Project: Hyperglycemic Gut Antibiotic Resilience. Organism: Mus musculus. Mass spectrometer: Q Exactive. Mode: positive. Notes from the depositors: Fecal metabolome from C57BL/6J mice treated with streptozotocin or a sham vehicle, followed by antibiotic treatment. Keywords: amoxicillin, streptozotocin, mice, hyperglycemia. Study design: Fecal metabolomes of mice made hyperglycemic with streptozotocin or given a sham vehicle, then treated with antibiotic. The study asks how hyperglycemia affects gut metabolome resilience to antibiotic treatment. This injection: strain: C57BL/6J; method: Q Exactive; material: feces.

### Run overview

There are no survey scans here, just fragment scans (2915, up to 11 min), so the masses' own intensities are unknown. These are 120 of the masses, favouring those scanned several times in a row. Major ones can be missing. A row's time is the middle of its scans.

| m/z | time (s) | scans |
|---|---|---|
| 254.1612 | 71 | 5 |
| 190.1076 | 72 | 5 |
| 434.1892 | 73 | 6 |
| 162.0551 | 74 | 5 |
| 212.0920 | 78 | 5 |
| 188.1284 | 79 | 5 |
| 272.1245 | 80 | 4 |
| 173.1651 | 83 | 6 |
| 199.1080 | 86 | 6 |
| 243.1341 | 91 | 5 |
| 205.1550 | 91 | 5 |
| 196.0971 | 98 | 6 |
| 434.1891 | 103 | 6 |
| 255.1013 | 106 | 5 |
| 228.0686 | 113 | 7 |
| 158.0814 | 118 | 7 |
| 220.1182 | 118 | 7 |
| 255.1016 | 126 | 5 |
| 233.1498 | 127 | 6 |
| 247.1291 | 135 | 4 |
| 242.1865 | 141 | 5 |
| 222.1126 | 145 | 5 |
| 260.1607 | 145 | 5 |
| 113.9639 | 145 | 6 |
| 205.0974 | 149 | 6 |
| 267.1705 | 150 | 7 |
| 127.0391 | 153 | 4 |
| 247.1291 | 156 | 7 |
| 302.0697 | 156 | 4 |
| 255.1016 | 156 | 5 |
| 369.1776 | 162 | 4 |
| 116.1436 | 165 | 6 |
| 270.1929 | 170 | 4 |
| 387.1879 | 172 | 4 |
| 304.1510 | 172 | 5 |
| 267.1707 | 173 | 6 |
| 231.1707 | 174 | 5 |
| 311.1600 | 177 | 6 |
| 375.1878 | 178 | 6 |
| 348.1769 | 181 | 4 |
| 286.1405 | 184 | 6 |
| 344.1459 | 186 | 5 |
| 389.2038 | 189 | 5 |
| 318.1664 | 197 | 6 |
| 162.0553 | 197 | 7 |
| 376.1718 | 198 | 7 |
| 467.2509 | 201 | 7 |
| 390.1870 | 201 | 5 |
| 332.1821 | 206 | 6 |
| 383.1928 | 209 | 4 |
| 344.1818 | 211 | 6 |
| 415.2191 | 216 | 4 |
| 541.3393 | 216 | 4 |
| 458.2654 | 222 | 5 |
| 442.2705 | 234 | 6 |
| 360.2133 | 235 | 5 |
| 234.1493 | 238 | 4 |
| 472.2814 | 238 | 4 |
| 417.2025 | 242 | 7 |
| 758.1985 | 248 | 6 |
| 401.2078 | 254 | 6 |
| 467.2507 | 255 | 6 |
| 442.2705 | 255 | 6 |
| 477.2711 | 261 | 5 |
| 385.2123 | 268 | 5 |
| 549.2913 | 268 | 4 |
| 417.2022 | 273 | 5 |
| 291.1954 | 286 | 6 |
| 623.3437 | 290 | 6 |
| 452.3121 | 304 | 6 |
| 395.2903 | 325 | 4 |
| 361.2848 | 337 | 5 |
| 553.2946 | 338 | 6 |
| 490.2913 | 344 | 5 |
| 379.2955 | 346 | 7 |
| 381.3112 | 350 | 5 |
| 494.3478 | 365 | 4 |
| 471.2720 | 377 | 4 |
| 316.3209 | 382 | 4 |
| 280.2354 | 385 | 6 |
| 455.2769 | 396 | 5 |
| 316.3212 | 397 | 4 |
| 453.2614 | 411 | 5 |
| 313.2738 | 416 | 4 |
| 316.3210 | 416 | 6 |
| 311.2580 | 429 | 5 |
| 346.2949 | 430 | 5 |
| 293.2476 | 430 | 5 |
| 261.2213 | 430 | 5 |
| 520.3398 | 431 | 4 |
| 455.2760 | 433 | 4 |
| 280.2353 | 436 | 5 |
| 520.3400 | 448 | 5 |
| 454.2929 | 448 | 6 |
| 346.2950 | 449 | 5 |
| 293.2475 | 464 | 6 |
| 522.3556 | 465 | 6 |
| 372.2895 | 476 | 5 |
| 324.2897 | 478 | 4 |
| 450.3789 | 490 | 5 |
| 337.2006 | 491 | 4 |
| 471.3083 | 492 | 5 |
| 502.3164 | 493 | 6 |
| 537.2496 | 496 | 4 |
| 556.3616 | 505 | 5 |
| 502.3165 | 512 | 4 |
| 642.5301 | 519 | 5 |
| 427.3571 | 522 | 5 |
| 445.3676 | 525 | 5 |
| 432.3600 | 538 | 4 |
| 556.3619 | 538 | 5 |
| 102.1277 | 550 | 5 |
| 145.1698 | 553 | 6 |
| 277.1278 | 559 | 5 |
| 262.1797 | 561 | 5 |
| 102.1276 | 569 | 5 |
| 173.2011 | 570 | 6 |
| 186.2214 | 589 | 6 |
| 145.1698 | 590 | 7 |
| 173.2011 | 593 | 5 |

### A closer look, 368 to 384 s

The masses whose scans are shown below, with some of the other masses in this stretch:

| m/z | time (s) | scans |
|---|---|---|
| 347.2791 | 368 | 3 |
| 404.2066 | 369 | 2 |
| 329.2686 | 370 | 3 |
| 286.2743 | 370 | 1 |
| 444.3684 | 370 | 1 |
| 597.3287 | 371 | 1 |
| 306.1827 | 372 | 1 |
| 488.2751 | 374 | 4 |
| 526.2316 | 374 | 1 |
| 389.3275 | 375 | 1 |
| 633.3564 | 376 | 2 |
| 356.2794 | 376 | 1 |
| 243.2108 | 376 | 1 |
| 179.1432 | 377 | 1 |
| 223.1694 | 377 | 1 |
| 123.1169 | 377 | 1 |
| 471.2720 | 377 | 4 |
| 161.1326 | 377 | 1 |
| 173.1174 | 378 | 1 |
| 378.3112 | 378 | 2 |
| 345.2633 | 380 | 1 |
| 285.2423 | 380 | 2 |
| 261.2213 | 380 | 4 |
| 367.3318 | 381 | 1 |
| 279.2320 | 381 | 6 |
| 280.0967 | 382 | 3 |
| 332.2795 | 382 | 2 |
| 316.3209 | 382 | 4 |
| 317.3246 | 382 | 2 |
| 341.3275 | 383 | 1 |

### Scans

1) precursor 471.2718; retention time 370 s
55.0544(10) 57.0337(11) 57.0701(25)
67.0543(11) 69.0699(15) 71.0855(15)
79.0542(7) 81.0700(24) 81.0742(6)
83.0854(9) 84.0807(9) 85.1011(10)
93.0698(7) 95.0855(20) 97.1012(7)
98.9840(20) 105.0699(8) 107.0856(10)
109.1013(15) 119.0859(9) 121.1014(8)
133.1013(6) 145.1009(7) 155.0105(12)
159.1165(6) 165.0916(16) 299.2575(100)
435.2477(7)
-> Probably LPG 15:0, C21H43O9P, as [M+H]+. (p = 0.88).
Annotated peaks: 299.2575 = C18H35O3+ (C3H9O6P lost); 165.0916 = C10H13O2+; 159.1165 = C12H15+; 155.0105 = C3H8O5P+; 145.1009 = C11H13+; 133.1013 = C10H13+; 121.1014 = C9H13+; 119.0859 = C9H11+; 109.1013 = C8H13+; 107.0856 = C8H11+; 105.0699 = C8H9+; 98.9840 = H4O4P+; 97.1012 = C7H13+; 95.0855 = C7H11+; 93.0698 = C7H9+; 85.1011 = C6H13+; 83.0854 = C6H11+; 81.0700 = C6H9+; 79.0542 = C6H7+; 71.0855 = C5H11+; 69.0699 = C5H9+; 67.0543 = C5H7+; 57.0701 = C4H9+; 57.0337 = C3H5O+; 55.0544 = C4H7+

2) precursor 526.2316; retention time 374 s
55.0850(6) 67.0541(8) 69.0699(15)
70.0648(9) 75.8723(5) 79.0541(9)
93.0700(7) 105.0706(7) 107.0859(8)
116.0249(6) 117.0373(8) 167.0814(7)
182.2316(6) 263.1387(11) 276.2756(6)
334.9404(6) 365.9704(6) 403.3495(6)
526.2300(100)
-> C26H37KN3O6+; most likely C26H37N3O6 as [M+K]+. No structure assigned. Another ion of the same compound would help confirm this. (p = 0.73).
Annotated peaks: 526.2300 = precursor; 263.1387 = C14H19N2O3+; 167.0814 = C8H11N2O2+; 107.0859 = C8H11+; 105.0706 = C8H9+; 93.0700 = C7H9+; 79.0541 = C6H7+; 70.0648 = C4H8N+; 69.0699 = C5H9+; 67.0541 = C5H7+

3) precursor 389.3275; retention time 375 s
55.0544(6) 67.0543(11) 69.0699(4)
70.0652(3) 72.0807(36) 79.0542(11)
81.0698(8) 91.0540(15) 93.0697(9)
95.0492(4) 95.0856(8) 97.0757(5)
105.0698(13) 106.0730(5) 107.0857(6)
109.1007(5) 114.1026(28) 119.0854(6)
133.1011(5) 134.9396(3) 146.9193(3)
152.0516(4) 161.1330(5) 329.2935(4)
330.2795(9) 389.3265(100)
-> Ion formula probably C23H41N4O+. (p = 0.70).
Annotated peaks: 389.3265 = precursor; 330.2795 = C22H36NO+ (CH5N3 lost); 329.2935 = C22H37N2+ (CH4N2O lost); 161.1330 = C12H17+; 133.1011 = C10H13+; 119.0854 = C9H11+; 114.1026 = C5H12N3+; 109.1007 = C8H13+; 107.0857 = C8H11+; 105.0698 = C8H9+; 97.0757 = C5H9N2+; 95.0856 = C7H11+; 95.0492 = C6H7O+; 93.0697 = C7H9+; 91.0540 = C7H7+; 81.0698 = C6H9+; 79.0542 = C6H7+; 72.0807 = C4H10N+; 70.0652 = C4H8N+; 69.0699 = C5H9+; 67.0543 = C5H7+; 55.0544 = C4H7+

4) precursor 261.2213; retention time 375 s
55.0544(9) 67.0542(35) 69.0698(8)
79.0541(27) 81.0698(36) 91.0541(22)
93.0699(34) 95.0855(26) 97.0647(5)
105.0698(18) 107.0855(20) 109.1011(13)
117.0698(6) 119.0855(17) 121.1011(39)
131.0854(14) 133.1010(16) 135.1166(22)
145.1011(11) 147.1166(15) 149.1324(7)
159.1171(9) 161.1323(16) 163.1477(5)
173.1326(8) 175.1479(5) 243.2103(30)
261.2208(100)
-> Composition C18H29O+; not identified further. (p = 1.00).
Annotated peaks: 261.2208 = precursor; 243.2103 = C18H27+ (H2O lost); 175.1479 = C13H19+ (C5H10O lost); 173.1326 = C13H17+ (C5H12O lost); 163.1477 = C12H19+ (C6H10O lost); 161.1323 = C12H17+ (C6H12O lost); 159.1171 = C12H15+ (C6H14O lost); 149.1324 = C11H17+ (C7H12O lost); 147.1166 = C11H15+ (C7H14O lost); 145.1011 = C11H13+ (C7H16O lost); 135.1166 = C10H15+ (C8H14O lost); 133.1010 = C10H13+ (C8H16O lost); 131.0854 = C10H11+ (C8H18O lost); 121.1011 = C9H13+ (C9H16O lost); 119.0855 = C9H11+ (C9H18O lost); 117.0698 = C9H9+ (C9H20O lost); 109.1011 = C8H13+ (C10H16O lost); 107.0855 = C8H11+ (C10H18O lost); 105.0698 = C8H9+ (C10H20O lost); 97.0647 = C6H9O+ (C12H20 lost); 95.0855 = C7H11+ (C11H18O lost); 93.0699 = C7H9+ (C11H20O lost); 91.0541 = C7H7+ (C11H22O lost); 81.0698 = C6H9+ (C12H20O lost); 79.0541 = C6H7+ (C12H22O lost); 69.0698 = C5H9+ (C13H20O lost); 67.0542 = C5H7+ (C13H22O lost); 55.0544 = C4H7+

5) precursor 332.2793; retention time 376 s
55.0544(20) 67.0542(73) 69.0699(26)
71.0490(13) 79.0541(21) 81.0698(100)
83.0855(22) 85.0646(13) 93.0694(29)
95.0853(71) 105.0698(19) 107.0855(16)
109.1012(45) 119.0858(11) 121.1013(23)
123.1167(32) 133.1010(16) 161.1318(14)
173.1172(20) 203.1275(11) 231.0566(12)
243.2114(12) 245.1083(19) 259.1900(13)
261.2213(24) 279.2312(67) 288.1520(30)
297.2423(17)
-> C18H38NO4+; most likely C18H34O4 as [M+NH4]+. No structure assigned. (p = 0.97).
Annotated peaks: 297.2423 = C18H33O3+ (H2O + NH3 lost); 279.2312 = C18H31O2+ (2 H2O + NH3 lost); 261.2213 = C18H29O+; 259.1900 = C14H27O4+ (C4H11N lost); 243.2114 = C18H27+; 203.1275 = C10H19O4+ (C8H19N lost); 173.1172 = C9H17O3+ (C9H21NO lost); 161.1318 = C12H17+; 133.1010 = C10H13+; 123.1167 = C9H15+; 121.1013 = C9H13+; 119.0858 = C9H11+; 109.1012 = C8H13+; 107.0855 = C8H11+; 105.0698 = C8H9+; 95.0853 = C7H11+; 93.0694 = C7H9+; 85.0646 = C5H9O+; 83.0855 = C6H11+; 81.0698 = C6H9+; 79.0541 = C6H7+; 71.0490 = C4H7O+; 69.0699 = C5H9+; 67.0542 = C5H7+; 55.0544 = C4H7+

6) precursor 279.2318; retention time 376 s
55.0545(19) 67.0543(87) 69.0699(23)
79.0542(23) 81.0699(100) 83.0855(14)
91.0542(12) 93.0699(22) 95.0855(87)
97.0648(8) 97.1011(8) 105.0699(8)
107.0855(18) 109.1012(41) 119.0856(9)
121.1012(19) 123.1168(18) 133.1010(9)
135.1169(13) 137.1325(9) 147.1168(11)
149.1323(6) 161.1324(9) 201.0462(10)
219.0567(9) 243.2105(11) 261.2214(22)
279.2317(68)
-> Composition C18H31O2+; not identified further. (p = 1.00).
Annotated peaks: 279.2317 = precursor; 261.2214 = C18H29O+ (H2O lost); 243.2105 = C18H27+ (2 H2O lost); 161.1324 = C12H17+ (C6H14O2 lost); 149.1323 = C11H17+ (C7H14O2 lost); 147.1168 = C11H15+ (C7H16O2 lost); 137.1325 = C10H17+ (C8H14O2 lost); 135.1169 = C10H15+ (C8H16O2 lost); 133.1010 = C10H13+ (C8H18O2 lost); 123.1168 = C9H15+ (C9H16O2 lost); 121.1012 = C9H13+ (C9H18O2 lost); 119.0856 = C9H11+ (C9H20O2 lost); 109.1012 = C8H13+ (C10H18O2 lost); 107.0855 = C8H11+ (C10H20O2 lost); 105.0699 = C8H9+ (C10H22O2 lost); 97.1011 = C7H13+ (C11H18O2 lost); 97.0648 = C6H9O+ (C12H22O lost); 95.0855 = C7H11+ (C11H20O2 lost); 93.0699 = C7H9+ (C11H22O2 lost); 91.0542 = C7H7+ (C11H24O2 lost); 83.0855 = C6H11+ (C12H20O2 lost); 81.0699 = C6H9+ (C12H22O2 lost); 79.0542 = C6H7+; 69.0699 = C5H9+; 67.0543 = C5H7+; 55.0545 = C4H7+

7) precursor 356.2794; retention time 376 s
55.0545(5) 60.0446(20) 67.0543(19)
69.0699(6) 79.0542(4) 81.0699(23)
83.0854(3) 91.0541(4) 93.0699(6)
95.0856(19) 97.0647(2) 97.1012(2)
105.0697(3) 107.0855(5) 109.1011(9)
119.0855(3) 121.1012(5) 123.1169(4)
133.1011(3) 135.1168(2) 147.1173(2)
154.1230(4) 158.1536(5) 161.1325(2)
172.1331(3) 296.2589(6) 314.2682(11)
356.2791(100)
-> Composition C20H38NO4+; not identified further. (p = 1.00).
Annotated peaks: 356.2791 = precursor; 314.2682 = C18H36NO3+ (C2H2O lost); 296.2589 = C18H34NO2+ (C2H4O2 lost); 172.1331 = C9H18NO2+ (C11H20O2 lost); 161.1325 = C12H17+; 158.1536 = C9H20NO+ (C11H18O3 lost); 154.1230 = C9H16NO+; 147.1173 = C11H15+; 135.1168 = C10H15+; 133.1011 = C10H13+; 123.1169 = C9H15+; 121.1012 = C9H13+; 119.0855 = C9H11+; 109.1011 = C8H13+; 107.0855 = C8H11+; 105.0697 = C8H9+; 97.1012 = C7H13+; 97.0647 = C6H9O+; 95.0856 = C7H11+; 93.0699 = C7H9+; 91.0541 = C7H7+; 83.0854 = C6H11+; 81.0699 = C6H9+; 79.0542 = C6H7+; 69.0699 = C5H9+; 67.0543 = C5H7+; 60.0446 = C2H6NO+; 55.0545 = C4H7+

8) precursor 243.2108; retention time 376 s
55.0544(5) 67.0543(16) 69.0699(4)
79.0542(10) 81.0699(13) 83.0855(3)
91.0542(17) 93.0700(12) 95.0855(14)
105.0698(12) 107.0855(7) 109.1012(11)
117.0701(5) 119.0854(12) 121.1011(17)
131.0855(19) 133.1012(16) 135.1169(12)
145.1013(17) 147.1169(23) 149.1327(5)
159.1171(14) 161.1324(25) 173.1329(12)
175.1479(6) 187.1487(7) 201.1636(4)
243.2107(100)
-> Composition C18H27+; not identified further. (p = 1.00).
Annotated peaks: 243.2107 = precursor; 201.1636 = C15H21+ (C3H6 lost); 187.1487 = C14H19+ (C4H8 lost); 175.1479 = C13H19+ (C5H8 lost); 173.1329 = C13H17+ (C5H10 lost); 161.1324 = C12H17+ (C6H10 lost); 159.1171 = C12H15+ (C6H12 lost); 149.1327 = C11H17+ (C7H10 lost); 147.1169 = C11H15+ (C7H12 lost); 145.1013 = C11H13+ (C7H14 lost); 135.1169 = C10H15+ (C8H12 lost); 133.1012 = C10H13+ (C8H14 lost); 131.0855 = C10H11+ (C8H16 lost); 121.1011 = C9H13+ (C9H14 lost); 119.0854 = C9H11+ (C9H16 lost); 117.0701 = C9H9+ (C9H18 lost); 109.1012 = C8H13+ (C10H14 lost); 107.0855 = C8H11+ (C10H16 lost); 105.0698 = C8H9+ (C10H18 lost); 95.0855 = C7H11+ (C11H16 lost); 93.0700 = C7H9+ (C11H18 lost); 91.0542 = C7H7+ (C11H20 lost); 83.0855 = C6H11+ (C12H16 lost); 81.0699 = C6H9+ (C12H18 lost); 79.0542 = C6H7+ (C12H20 lost); 69.0699 = C5H9+ (C13H18 lost); 67.0543 = C5H7+ (C13H20 lost); 55.0544 = C4H7+ (C14H20 lost)

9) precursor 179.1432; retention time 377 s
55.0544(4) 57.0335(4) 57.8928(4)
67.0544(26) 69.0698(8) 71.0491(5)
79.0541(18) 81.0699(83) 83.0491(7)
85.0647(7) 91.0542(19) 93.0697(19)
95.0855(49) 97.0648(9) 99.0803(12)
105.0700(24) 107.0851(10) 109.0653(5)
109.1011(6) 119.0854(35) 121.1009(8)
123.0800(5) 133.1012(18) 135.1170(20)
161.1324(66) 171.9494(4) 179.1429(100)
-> Level 3: related to the [M+H-2H2O]+ ion of 12-Hydroxy lauric acid, O=C(O)CCCCCCCCCCCO, with -H2 (-2.0157 Da). Ion formula C12H19O+. The link is tentative.
Annotated peaks: 179.1429 = precursor; 161.1324 = C12H17+ (H2O lost); 135.1170 = C10H15+ (C2H4O lost); 133.1012 = C10H13+ (C2H6O lost); 123.0800 = C8H11O+ (C4H8 lost); 121.1009 = C9H13+ (C3H6O lost); 119.0854 = C9H11+ (C3H8O lost); 109.1011 = C8H13+ (C4H6O lost); 109.0653 = C7H9O+ (C5H10 lost); 107.0851 = C8H11+ (C4H8O lost); 105.0700 = C8H9+ (C4H10O lost); 99.0803 = C6H11O+ (C6H8 lost); 97.0648 = C6H9O+ (C6H10 lost); 95.0855 = C7H11+ (C5H8O lost); 93.0697 = C7H9+ (C5H10O lost); 91.0542 = C7H7+ (C5H12O lost); 85.0647 = C5H9O+ (C7H10 lost); 83.0491 = C5H7O+ (C7H12 lost); 81.0699 = C6H9+ (C6H10O lost); 79.0541 = C6H7+ (C6H12O lost); 71.0491 = C4H7O+ (C8H12 lost); 69.0698 = C5H9+ (C7H10O lost); 67.0544 = C5H7+ (C7H12O lost); 57.0335 = C3H5O+ (C9H14 lost); 55.0544 = C4H7+ (C8H12O lost)

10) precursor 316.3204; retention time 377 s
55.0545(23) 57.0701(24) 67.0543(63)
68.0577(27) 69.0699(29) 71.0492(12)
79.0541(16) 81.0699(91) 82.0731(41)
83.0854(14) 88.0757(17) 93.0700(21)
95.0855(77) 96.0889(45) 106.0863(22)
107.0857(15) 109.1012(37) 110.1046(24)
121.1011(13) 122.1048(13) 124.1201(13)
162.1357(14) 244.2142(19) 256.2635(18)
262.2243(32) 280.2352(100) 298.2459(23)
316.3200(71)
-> Ion formula probably C19H42NO2+. This scan alone may not settle the call. (p = 0.74).
Annotated peaks: 316.3200 = precursor; 256.2635 = C16H34NO+ (C3H8O lost); 121.1011 = C9H13+; 109.1012 = C8H13+; 107.0857 = C8H11+; 95.0855 = C7H11+; 93.0700 = C7H9+; 83.0854 = C6H11+; 81.0699 = C6H9+; 79.0541 = C6H7+; 71.0492 = C4H7O+; 69.0699 = C5H9+; 67.0543 = C5H7+; 57.0701 = C4H9+; 55.0545 = C4H7+

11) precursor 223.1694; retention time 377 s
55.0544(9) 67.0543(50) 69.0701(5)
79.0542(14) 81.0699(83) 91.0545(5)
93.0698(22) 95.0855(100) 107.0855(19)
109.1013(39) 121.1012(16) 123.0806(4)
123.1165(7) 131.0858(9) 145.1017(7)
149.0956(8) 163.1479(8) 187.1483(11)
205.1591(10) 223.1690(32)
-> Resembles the [M+H-H2O]+ spectrum of FA 17:2;O (m/z 265.2162); the precursor differs by -C3H6. That gives C14H23O2+. The link is tentative.
Annotated peaks: 223.1690 = precursor; 187.1483 = C14H19+ (2 H2O lost); 163.1479 = C12H19+ (C2H4O2 lost); 149.0956 = C10H13O+ (C4H10O lost); 145.1017 = C11H13+; 123.1165 = C9H15+ (C5H8O2 lost); 123.0806 = C8H11O+ (C6H12O lost); 121.1012 = C9H13+ (C5H10O2 lost); 109.1013 = C8H13+ (C6H10O2 lost); 107.0855 = C8H11+ (C6H12O2 lost); 95.0855 = C7H11+ (C7H12O2 lost); 93.0698 = C7H9+ (C7H14O2 lost); 91.0545 = C7H7+ (C7H16O2 lost); 81.0699 = C6H9+ (C8H14O2 lost); 79.0542 = C6H7+ (C8H16O2 lost); 69.0701 = C5H9+ (C9H14O2 lost); 67.0543 = C5H7+ (C9H16O2 lost); 55.0544 = C4H7+ (C10H16O2 lost)

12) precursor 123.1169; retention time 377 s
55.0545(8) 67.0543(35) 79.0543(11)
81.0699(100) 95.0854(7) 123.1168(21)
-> Composition C9H15+; not identified further. Possibly formed in the source. (p = 1.00).
Annotated peaks: 123.1168 = precursor; 95.0854 = C7H11+ (C2H4 lost); 81.0699 = C6H9+ (C3H6 lost); 79.0543 = C6H7+ (C3H8 lost); 67.0543 = C5H7+ (C4H8 lost); 55.0545 = C4H7+ (C5H8 lost)

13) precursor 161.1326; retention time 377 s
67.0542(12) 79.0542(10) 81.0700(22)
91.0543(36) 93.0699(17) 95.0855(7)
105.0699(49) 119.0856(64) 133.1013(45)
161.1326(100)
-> Composition C12H17+; not identified further. (p = 0.99).
Annotated peaks: 161.1326 = precursor; 133.1013 = C10H13+ (C2H4 lost); 119.0856 = C9H11+ (C3H6 lost); 105.0699 = C8H9+ (C4H8 lost); 95.0855 = C7H11+ (C5H6 lost); 93.0699 = C7H9+ (C5H8 lost); 91.0543 = C7H7+ (C5H10 lost); 81.0700 = C6H9+ (C6H8 lost); 79.0542 = C6H7+ (C6H10 lost); 67.0542 = C5H7+ (C7H10 lost)

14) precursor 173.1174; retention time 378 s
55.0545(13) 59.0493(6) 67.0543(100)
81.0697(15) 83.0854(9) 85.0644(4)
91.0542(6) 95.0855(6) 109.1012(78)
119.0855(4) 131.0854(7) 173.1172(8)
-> Composition C9H17O3+; not identified further. (p = 1.00).
Annotated peaks: 173.1172 = precursor; 119.0855 = C9H11+ (3 H2O lost); 109.1012 = C8H13+ (CH2O2 + H2O lost); 95.0855 = C7H11+ (C2H6O3 lost); 91.0542 = C7H7+; 85.0644 = C5H9O+ (C4H8O2 lost); 83.0854 = C6H11+ (C3H6O3 lost); 81.0697 = C6H9+ (C3H8O3 lost); 67.0543 = C5H7+ (C4H10O3 lost); 59.0493 = C3H7O+ (C6H10O2 lost); 55.0545 = C4H7+ (C5H10O3 lost)

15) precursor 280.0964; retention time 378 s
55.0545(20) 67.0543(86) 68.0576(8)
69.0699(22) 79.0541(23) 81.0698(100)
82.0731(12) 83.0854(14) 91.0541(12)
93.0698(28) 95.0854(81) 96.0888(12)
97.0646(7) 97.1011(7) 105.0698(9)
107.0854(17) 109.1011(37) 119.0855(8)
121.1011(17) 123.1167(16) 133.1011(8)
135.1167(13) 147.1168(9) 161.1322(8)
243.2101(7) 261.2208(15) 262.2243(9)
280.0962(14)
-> Tentative formulas, best first: C17H14NO3+, score 0.57. Top candidate: [M+H]+ of C17H13NO3. Under C17H14NO3+: peaks explained: 105.0698 C8H9+, 93.0698 C7H9+, 91.0541 C7H7+, 79.0541 C6H7+, 67.0543 C5H7+, 55.0545 C4H7+. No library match.

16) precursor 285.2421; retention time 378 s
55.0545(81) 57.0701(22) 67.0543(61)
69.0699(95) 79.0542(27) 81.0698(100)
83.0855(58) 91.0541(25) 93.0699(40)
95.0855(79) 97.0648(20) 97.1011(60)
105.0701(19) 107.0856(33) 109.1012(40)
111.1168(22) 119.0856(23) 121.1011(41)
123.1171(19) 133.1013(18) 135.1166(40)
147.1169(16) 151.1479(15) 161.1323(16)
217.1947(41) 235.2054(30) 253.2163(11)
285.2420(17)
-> Composition C17H33O3+; not identified further. (p = 1.00).
Annotated peaks: 285.2420 = precursor; 253.2163 = C16H29O2+ (CH4O lost); 235.2054 = C16H27O+; 217.1947 = C16H25+; 151.1479 = C11H19+ (C6H14O3 lost); 147.1169 = C11H15+; 135.1166 = C10H15+; 133.1013 = C10H13+; 123.1171 = C9H15+ (C8H18O3 lost); 121.1011 = C9H13+; 119.0856 = C9H11+; 111.1168 = C8H15+ (C9H18O3 lost); 109.1012 = C8H13+ (C9H20O3 lost); 107.0856 = C8H11+; 105.0701 = C8H9+; 97.1011 = C7H13+ (C10H20O3 lost); 97.0648 = C6H9O+ (C11H24O2 lost); 95.0855 = C7H11+ (C10H22O3 lost); 93.0699 = C7H9+; 91.0541 = C7H7+; 83.0855 = C6H11+; 81.0698 = C6H9+; 79.0542 = C6H7+; 69.0699 = C5H9+; 67.0543 = C5H7+; 57.0701 = C4H9+; 55.0545 = C4H7+

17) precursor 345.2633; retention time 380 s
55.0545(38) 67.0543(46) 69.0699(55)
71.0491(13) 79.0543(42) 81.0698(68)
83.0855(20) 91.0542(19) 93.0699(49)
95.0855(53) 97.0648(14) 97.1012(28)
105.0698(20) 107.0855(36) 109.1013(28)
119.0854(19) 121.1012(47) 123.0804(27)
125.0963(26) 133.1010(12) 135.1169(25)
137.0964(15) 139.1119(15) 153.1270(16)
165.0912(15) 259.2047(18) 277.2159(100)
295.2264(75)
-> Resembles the [M+H]+ spectrum of FA 18:1;O2 (m/z 315.2530); the precursor differs by +CH2O. Ion C19H37O5+, neutral C19H36O5. Treat the relationship as a lead only.
Annotated peaks: 153.1270 = C10H17O+ (C9H20O4 lost); 139.1119 = C9H15O+; 137.0964 = C9H13O+; 135.1169 = C10H15+; 125.0963 = C8H13O+; 123.0804 = C8H11O+; 121.1012 = C9H13+; 119.0854 = C9H11+; 109.1013 = C8H13+; 107.0855 = C8H11+; 105.0698 = C8H9+; 97.1012 = C7H13+; 97.0648 = C6H9O+; 95.0855 = C7H11+; 93.0699 = C7H9+; 91.0542 = C7H7+; 83.0855 = C6H11+; 81.0698 = C6H9+; 79.0543 = C6H7+; 71.0491 = C4H7O+; 69.0699 = C5H9+; 67.0543 = C5H7+; 55.0545 = C4H7+

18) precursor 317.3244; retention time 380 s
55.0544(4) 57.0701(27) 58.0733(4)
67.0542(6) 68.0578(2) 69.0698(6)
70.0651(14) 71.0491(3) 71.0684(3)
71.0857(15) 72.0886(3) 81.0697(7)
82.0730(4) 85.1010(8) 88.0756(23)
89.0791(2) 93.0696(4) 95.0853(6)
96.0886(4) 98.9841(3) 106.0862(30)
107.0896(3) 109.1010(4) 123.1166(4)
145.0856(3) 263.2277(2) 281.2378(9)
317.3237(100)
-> Ion formula probably C19H42NO2+. The selected precursor is its M+1 isotope peak. (p = 0.73)

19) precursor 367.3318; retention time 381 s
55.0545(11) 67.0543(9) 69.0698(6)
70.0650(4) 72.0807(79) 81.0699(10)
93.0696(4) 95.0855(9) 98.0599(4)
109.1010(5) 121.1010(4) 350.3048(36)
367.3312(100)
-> C22H43N2O2+; most likely C22H42N2O2 as [M+H]+. No structure assigned. (p = 0.93).
Annotated peaks: 367.3312 = precursor; 350.3048 = C22H40NO2+ (NH3 lost); 121.1010 = C9H13+; 109.1010 = C8H13+; 98.0599 = C5H8NO+; 95.0855 = C7H11+; 93.0696 = C7H9+; 81.0699 = C6H9+; 72.0807 = C4H10N+; 70.0650 = C4H8N+; 69.0698 = C5H9+; 67.0543 = C5H7+; 55.0545 = C4H7+

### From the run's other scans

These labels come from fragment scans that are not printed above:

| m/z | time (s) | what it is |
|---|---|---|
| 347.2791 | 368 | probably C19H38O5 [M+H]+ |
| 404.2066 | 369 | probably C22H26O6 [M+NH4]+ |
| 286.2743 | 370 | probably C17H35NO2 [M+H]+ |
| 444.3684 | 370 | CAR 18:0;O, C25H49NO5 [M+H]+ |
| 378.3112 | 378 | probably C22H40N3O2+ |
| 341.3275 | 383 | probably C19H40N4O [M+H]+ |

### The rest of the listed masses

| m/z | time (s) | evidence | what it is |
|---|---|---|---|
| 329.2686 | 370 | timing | probably [M+H-H2O]+ of the molecule that gives 347.2791 (C19H38O5) |
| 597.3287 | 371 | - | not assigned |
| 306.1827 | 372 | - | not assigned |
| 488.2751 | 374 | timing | probably [M+H]+ of the molecule that gives 526.2316 (C26H37N3O6) |
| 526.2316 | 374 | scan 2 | probably C26H37N3O6 [M+K]+ |
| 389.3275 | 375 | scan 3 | tentatively C23H41N4O+ |
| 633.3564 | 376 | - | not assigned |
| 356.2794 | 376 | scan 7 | C20H38NO4+ |
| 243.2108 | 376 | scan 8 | C18H27+ |
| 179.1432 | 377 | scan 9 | C12H19O+ |
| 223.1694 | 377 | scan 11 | C14H23O2+ |
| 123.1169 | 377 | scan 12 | C9H15+ |
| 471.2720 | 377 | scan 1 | likely LPG 15:0, C21H43O9P [M+H]+ |
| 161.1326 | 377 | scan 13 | C12H17+ |
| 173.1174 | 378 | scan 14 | C9H17O3+ |
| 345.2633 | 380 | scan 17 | probably C19H36O5 [M+H]+ |
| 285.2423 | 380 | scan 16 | C17H33O3+ |
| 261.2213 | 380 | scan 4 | C18H29O+ |
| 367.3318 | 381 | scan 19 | probably C22H42N2O2 [M+H]+ |
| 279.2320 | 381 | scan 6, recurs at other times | C18H31O2+ (perhaps background, or a peak's tail) |
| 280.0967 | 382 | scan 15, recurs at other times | not assigned (perhaps background, or a peak's tail) |
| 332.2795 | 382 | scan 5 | probably C18H34O4 [M+NH4]+ |
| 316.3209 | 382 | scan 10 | tentatively C19H42NO2+ |
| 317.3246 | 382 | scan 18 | perhaps an isotope peak of C19H42NO2+ |

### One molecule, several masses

- At 368 s, 2 masses probably come from one molecule, C19H38O5: 347.2791 [M+H]+ and 329.2686 [M+H-H2O]+.
- At 374 s, 2 masses probably come from one molecule, C26H37N3O6: 526.2316 [M+K]+ and 488.2751 [M+H]+.